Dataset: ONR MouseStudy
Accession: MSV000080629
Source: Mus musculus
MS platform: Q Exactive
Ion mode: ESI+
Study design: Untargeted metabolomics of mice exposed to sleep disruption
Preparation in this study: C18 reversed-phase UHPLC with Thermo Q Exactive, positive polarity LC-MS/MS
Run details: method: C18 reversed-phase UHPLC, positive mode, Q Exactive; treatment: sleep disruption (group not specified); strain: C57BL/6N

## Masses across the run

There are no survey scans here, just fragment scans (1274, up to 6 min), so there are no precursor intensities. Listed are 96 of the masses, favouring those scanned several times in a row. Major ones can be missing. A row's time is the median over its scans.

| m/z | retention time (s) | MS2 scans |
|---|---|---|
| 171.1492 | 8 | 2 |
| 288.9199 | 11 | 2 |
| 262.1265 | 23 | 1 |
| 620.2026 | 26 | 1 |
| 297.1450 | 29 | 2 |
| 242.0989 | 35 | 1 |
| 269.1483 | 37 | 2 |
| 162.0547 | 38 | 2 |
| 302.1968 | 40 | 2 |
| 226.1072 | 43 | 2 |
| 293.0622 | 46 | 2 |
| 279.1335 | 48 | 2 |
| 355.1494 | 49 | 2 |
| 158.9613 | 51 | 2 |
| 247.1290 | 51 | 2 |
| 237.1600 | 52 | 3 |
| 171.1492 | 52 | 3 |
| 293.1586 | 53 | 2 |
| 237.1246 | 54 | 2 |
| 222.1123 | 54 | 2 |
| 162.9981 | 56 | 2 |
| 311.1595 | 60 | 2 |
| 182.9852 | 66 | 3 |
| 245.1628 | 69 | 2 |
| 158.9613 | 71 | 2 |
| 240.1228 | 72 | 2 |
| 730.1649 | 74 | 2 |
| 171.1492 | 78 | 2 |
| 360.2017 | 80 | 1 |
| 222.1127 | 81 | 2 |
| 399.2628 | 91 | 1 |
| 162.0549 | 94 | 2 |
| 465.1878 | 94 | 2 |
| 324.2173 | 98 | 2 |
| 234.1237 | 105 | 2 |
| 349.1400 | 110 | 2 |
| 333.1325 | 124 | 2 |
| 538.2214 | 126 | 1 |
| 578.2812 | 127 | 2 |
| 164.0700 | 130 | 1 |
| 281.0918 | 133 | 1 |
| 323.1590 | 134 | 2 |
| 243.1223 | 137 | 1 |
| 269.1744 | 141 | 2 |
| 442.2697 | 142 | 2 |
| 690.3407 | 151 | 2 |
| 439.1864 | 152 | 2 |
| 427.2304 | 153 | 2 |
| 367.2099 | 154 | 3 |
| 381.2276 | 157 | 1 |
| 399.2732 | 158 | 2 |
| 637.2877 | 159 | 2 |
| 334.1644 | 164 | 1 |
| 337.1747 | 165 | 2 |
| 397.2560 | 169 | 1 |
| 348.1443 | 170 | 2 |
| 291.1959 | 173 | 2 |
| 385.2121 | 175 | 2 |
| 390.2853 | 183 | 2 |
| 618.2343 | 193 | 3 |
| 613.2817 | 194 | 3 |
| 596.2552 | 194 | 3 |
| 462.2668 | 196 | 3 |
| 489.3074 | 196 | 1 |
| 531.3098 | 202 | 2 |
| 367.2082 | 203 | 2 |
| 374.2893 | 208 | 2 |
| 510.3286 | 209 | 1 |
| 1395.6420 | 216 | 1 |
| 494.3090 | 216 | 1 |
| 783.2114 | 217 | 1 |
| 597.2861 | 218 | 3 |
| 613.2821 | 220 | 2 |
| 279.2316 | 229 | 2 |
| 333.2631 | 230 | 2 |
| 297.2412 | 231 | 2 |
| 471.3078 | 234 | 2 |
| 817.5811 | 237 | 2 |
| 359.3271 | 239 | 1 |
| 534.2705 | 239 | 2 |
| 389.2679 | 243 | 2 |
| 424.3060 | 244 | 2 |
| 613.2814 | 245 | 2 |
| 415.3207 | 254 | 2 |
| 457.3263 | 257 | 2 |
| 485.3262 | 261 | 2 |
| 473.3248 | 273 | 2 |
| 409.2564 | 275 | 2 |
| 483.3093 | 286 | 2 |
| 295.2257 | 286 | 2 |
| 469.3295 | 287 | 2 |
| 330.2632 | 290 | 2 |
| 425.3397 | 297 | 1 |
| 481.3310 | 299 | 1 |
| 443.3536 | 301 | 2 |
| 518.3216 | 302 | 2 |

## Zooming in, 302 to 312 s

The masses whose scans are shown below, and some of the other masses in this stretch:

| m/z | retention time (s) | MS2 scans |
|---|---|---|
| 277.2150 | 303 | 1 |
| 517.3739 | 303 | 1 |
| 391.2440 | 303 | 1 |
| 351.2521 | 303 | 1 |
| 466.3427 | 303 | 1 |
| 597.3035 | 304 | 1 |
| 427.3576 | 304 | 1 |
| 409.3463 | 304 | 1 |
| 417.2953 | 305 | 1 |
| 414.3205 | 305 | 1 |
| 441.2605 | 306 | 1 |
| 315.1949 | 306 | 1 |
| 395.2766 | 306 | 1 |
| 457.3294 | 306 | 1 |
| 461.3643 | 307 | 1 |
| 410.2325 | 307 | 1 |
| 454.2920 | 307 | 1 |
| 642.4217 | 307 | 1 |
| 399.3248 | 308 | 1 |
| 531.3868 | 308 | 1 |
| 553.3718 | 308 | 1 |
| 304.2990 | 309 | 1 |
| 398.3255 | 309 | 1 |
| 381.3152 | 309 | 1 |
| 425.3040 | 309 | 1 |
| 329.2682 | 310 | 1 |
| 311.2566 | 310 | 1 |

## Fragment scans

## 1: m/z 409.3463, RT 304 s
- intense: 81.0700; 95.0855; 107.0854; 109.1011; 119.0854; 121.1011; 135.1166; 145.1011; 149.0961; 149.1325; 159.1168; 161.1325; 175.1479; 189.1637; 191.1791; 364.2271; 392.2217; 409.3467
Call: By mass alone: 161.1325 C12H17+, 159.1168 C12H15+, 149.1325 C11H17+, 145.1011 C11H13+, 135.1166 C10H15+, 119.0854 C9H11+, 109.1011 C8H13+, 107.0854 C8H11+, 95.0855 C7H11+, 81.0700 C6H9+. No confident formula. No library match.

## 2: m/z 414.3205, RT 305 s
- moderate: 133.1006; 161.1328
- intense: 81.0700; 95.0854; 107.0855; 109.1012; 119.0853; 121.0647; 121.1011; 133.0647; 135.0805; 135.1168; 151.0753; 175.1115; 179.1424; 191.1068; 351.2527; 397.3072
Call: Ion formula C23H44NO5+; adduct and structure open.
Peak formulas, by exact mass:
  81.0700: C6H9+
  95.0854: C7H11+
  107.0855: C8H11+
  109.1012: C8H13+
  119.0853: C9H11+
  121.0647: C8H9O+
  133.0647: C9H9O+
  133.1006: C10H13+
  135.0805: C9H11O+
  135.1168: C10H15+
  151.0753: C9H11O2+
  161.1328: C12H17+
  175.1115: C12H15O+
  179.1424: C12H19O+
  191.1068: C12H15O2+
  351.2527: C21H35O4+

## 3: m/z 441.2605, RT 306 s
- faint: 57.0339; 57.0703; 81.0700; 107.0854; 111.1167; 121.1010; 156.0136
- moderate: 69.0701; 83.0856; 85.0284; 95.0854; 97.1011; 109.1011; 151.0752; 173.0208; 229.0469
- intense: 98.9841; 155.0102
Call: Tentatively the lipid LPG O-14:1 (C20H41O8P, [M+H]+).
Peak formulas, by exact mass:
  57.0339: C3H5O+
  57.0703: C4H9+
  69.0701: C5H9+
  81.0700: C6H9+
  83.0856: C6H11+
  85.0284: C4H5O2+
  95.0854: C7H11+
  97.1011: C7H13+
  98.9841: H4O4P+
  109.1011: C8H13+
  151.0752: C9H11O2+
  155.0102: C3H8O5P+
  173.0208: C3H10O6P+
  229.0469: C6H14O7P+

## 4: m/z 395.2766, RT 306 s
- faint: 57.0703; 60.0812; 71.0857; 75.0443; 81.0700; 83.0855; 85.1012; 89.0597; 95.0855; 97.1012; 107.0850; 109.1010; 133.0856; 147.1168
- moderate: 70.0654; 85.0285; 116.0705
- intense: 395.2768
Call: By mass alone: 147.1168 C11H15+, 116.0705 C5H10NO2+, 109.1010 C8H13+, 97.1012 C7H13+, 95.0855 C7H11+, 89.0597 C4H9O2+, 85.1012 C6H13+, 85.0285 C4H5O2+, 83.0855 C6H11+, 81.0700 C6H9+, 75.0443 C3H7O2+, 71.0857 C5H11+, 70.0654 C4H8N+, 60.0812 C3H10N+, 57.0703 C4H9+. Possible markers: 89.0597 (polyethylene glycol unit), 85.0285 (the acylcarnitine marker), 70.0654 (proline immonium). No confident formula. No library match.

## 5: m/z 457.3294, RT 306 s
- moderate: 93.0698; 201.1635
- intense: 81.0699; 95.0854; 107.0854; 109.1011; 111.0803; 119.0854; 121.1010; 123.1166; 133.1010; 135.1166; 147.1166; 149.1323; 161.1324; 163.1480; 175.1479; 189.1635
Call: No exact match. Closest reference: 2a-Acetoxy-3,22-stictandione, CC(=O)OC1CC2(C)C(CCC3(C)C2CCC2C4(C)CCC(C)(C)C(=O)C4CCC23C)C(C)(C)C1=O ([M+H]+ 499.3782), shifted by -42.0470 (-C3H6). That gives C29H44O4 ([M+H]+). The formula is firmer than the structure.
Peak formulas, by exact mass:
  81.0699: C6H9+
  93.0698: C7H9+
  95.0854: C7H11+
  107.0854: C8H11+
  109.1011: C8H13+
  111.0803: C7H11O+
  119.0854: C9H11+
  123.1166: C9H15+
  133.1010: C10H13+
  135.1166: C10H15+
  147.1166: C11H15+
  149.1323: C11H17+
  161.1324: C12H17+
  163.1480: C12H19+
  175.1479: C13H19+
  189.1635: C14H21+
  201.1635: C15H21+

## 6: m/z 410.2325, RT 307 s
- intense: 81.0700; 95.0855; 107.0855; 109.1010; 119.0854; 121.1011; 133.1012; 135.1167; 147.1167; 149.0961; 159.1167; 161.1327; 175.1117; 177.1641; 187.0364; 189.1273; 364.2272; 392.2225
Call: C25H32NO4+; most likely C25H31NO4 as [M+H]+. No structure assigned.
Peak formulas, by exact mass:
  81.0700: C6H9+
  95.0855: C7H11+
  107.0855: C8H11+
  109.1010: C8H13+
  119.0854: C9H11+
  133.1012: C10H13+
  135.1167: C10H15+
  147.1167: C11H15+
  149.0961: C10H13O+
  159.1167: C12H15+
  161.1327: C12H17+
  175.1117: C12H15O+
  177.1641: C13H21+
  189.1273: C13H17O+
  364.2272: C24H30NO2+ loss of CH2O2
  392.2225: C25H30NO3+ loss of H2O

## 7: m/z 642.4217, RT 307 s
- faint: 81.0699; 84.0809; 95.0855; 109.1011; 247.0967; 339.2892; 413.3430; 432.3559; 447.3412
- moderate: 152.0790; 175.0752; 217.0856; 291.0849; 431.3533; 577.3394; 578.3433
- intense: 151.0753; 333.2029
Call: C34H60NO10+; most likely C34H56O10 as [M+NH4]+. No structure assigned. Class: Prenol lipids.
Peak formulas, by exact mass:
  151.0753: C9H11O2+
  175.0752: C11H11O2+
  217.0856: C13H13O3+
  291.0849: C15H15O6+
  431.3533: C28H47O3+

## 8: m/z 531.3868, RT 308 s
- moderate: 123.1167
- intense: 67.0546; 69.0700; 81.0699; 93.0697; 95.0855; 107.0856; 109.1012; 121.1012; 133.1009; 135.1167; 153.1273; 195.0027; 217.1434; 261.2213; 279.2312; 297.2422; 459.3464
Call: C29H55O8+; most likely C29H54O8 as [M+H]+. No structure assigned.
Peak formulas, by exact mass:
  67.0546: C5H7+
  69.0700: C5H9+
  81.0699: C6H9+
  93.0697: C7H9+
  95.0855: C7H11+
  107.0856: C8H11+
  109.1012: C8H13+
  123.1167: C9H15+
  133.1009: C10H13+
  135.1167: C10H15+
  153.1273: C10H17O+
  217.1434: C11H21O4+
  261.2213: C18H29O+
  279.2312: C18H31O2+
  297.2422: C18H33O3+
  459.3464: C29H47O4+

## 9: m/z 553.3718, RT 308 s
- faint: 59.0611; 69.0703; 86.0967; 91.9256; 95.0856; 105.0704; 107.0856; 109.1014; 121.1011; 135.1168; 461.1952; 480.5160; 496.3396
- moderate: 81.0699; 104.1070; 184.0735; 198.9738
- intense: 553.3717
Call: Elutes with scan 8, and together they fit one molecule, C29H54O8, as [M+H]+ there and [M+Na]+ here. Without that clue: By mass alone: 135.1168 C10H15+, 109.1014 C8H13+, 107.0856 C8H11+, 105.0704 C8H9+, 104.1070 C5H14NO+, 95.0856 C7H11+, 86.0967 C5H12N+, 81.0699 C6H9+, 69.0703 C5H9+, 59.0611 C2H7N2+. Possible markers: 104.1070 (choline). No confident formula. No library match.

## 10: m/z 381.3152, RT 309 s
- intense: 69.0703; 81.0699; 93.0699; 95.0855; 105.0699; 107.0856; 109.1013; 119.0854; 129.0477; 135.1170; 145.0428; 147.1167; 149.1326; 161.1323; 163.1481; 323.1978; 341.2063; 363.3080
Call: Ion formula C27H41O+; adduct and structure open.
Peak formulas, by exact mass:
  69.0703: C5H9+
  81.0699: C6H9+
  93.0699: C7H9+
  95.0855: C7H11+
  105.0699: C8H9+
  107.0856: C8H11+
  109.1013: C8H13+
  119.0854: C9H11+
  135.1170: C10H15+
  147.1167: C11H15+
  149.1326: C11H17+
  161.1323: C12H17+
  163.1481: C12H19+

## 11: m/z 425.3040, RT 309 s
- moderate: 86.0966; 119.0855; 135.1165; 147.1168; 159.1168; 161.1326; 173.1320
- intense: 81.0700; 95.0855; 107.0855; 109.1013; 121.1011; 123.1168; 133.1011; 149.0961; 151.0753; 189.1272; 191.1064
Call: By mass alone: 161.1326 C12H17+, 159.1168 C12H15+, 147.1168 C11H15+, 135.1165 C10H15+, 133.1011 C10H13+, 123.1168 C9H15+, 119.0855 C9H11+, 109.1013 C8H13+, 107.0855 C8H11+, 95.0855 C7H11+, 86.0966 C5H12N+, 81.0700 C6H9+. Possible markers: 86.0966 (leucine or isoleucine immonium). No confident formula. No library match.

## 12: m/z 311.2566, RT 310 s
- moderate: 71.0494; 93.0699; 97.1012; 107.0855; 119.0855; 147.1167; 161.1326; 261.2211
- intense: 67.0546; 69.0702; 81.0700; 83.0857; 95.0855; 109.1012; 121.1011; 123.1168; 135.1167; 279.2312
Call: Ion formula C19H35O3+; adduct and structure open. This scan alone may not settle the call.
Peak formulas, by exact mass:
  67.0546: C5H7+
  69.0702: C5H9+
  71.0494: C4H7O+
  81.0700: C6H9+
  83.0857: C6H11+
  93.0699: C7H9+
  95.0855: C7H11+
  97.1012: C7H13+
  107.0855: C8H11+
  109.1012: C8H13+
  119.0855: C9H11+
  123.1168: C9H15+
  135.1167: C10H15+
  147.1167: C11H15+
  161.1326: C12H17+
  261.2211: C18H29O+
  279.2312: C18H31O2+ loss of CH4O

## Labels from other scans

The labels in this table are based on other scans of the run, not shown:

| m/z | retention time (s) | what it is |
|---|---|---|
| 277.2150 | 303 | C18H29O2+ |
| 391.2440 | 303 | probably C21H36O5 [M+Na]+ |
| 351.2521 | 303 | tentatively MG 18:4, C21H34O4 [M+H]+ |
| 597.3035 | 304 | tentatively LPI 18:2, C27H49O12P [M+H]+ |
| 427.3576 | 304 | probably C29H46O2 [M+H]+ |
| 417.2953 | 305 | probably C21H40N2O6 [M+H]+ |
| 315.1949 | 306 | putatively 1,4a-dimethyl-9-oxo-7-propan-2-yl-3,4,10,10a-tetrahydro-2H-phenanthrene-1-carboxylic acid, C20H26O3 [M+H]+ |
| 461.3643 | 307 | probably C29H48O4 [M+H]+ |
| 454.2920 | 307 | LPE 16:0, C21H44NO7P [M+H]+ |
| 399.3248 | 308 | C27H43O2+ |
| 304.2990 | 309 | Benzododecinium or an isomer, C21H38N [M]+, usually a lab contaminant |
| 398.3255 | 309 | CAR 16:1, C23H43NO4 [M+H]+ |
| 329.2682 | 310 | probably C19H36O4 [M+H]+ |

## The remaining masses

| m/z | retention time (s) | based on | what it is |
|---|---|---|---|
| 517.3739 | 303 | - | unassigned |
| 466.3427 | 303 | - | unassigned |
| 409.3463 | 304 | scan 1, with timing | probably [M+H-H2O]+ of the molecule that gives 427.3576 (C29H46O2) |
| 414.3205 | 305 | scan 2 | C23H44NO5+ |
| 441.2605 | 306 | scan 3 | tentatively LPG O-14:1, C20H41O8P [M+H]+ |
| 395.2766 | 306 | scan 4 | unassigned |
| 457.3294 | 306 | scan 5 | probably C29H44O4 [M+H]+ |
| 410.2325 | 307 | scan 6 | probably C25H31NO4 [M+H]+ |
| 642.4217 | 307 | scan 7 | probably C34H56O10 [M+NH4]+ |
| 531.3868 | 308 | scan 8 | probably C29H54O8 [M+H]+ |
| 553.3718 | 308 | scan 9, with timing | probably [M+Na]+ of the molecule that gives 531.3868 (C29H54O8) |
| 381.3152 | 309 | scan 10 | C27H41O+ |
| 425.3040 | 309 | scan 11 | unassigned |
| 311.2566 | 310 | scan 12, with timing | probably [M+H-H2O]+ of the molecule that gives 329.2682 (C19H36O4) |

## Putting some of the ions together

- At 304 s, 2 masses probably come from one molecule, C29H46O2: 427.3576 [M+H]+ and 409.3463 [M+H-H2O]+.
- At 308 s, 2 masses probably come from one molecule, C29H54O8: 531.3868 [M+H]+ and 553.3718 [M+Na]+.
- At 310 s, 2 masses probably come from one molecule, C19H36O4: 329.2682 [M+H]+ and 311.2566 [M+H-H2O]+.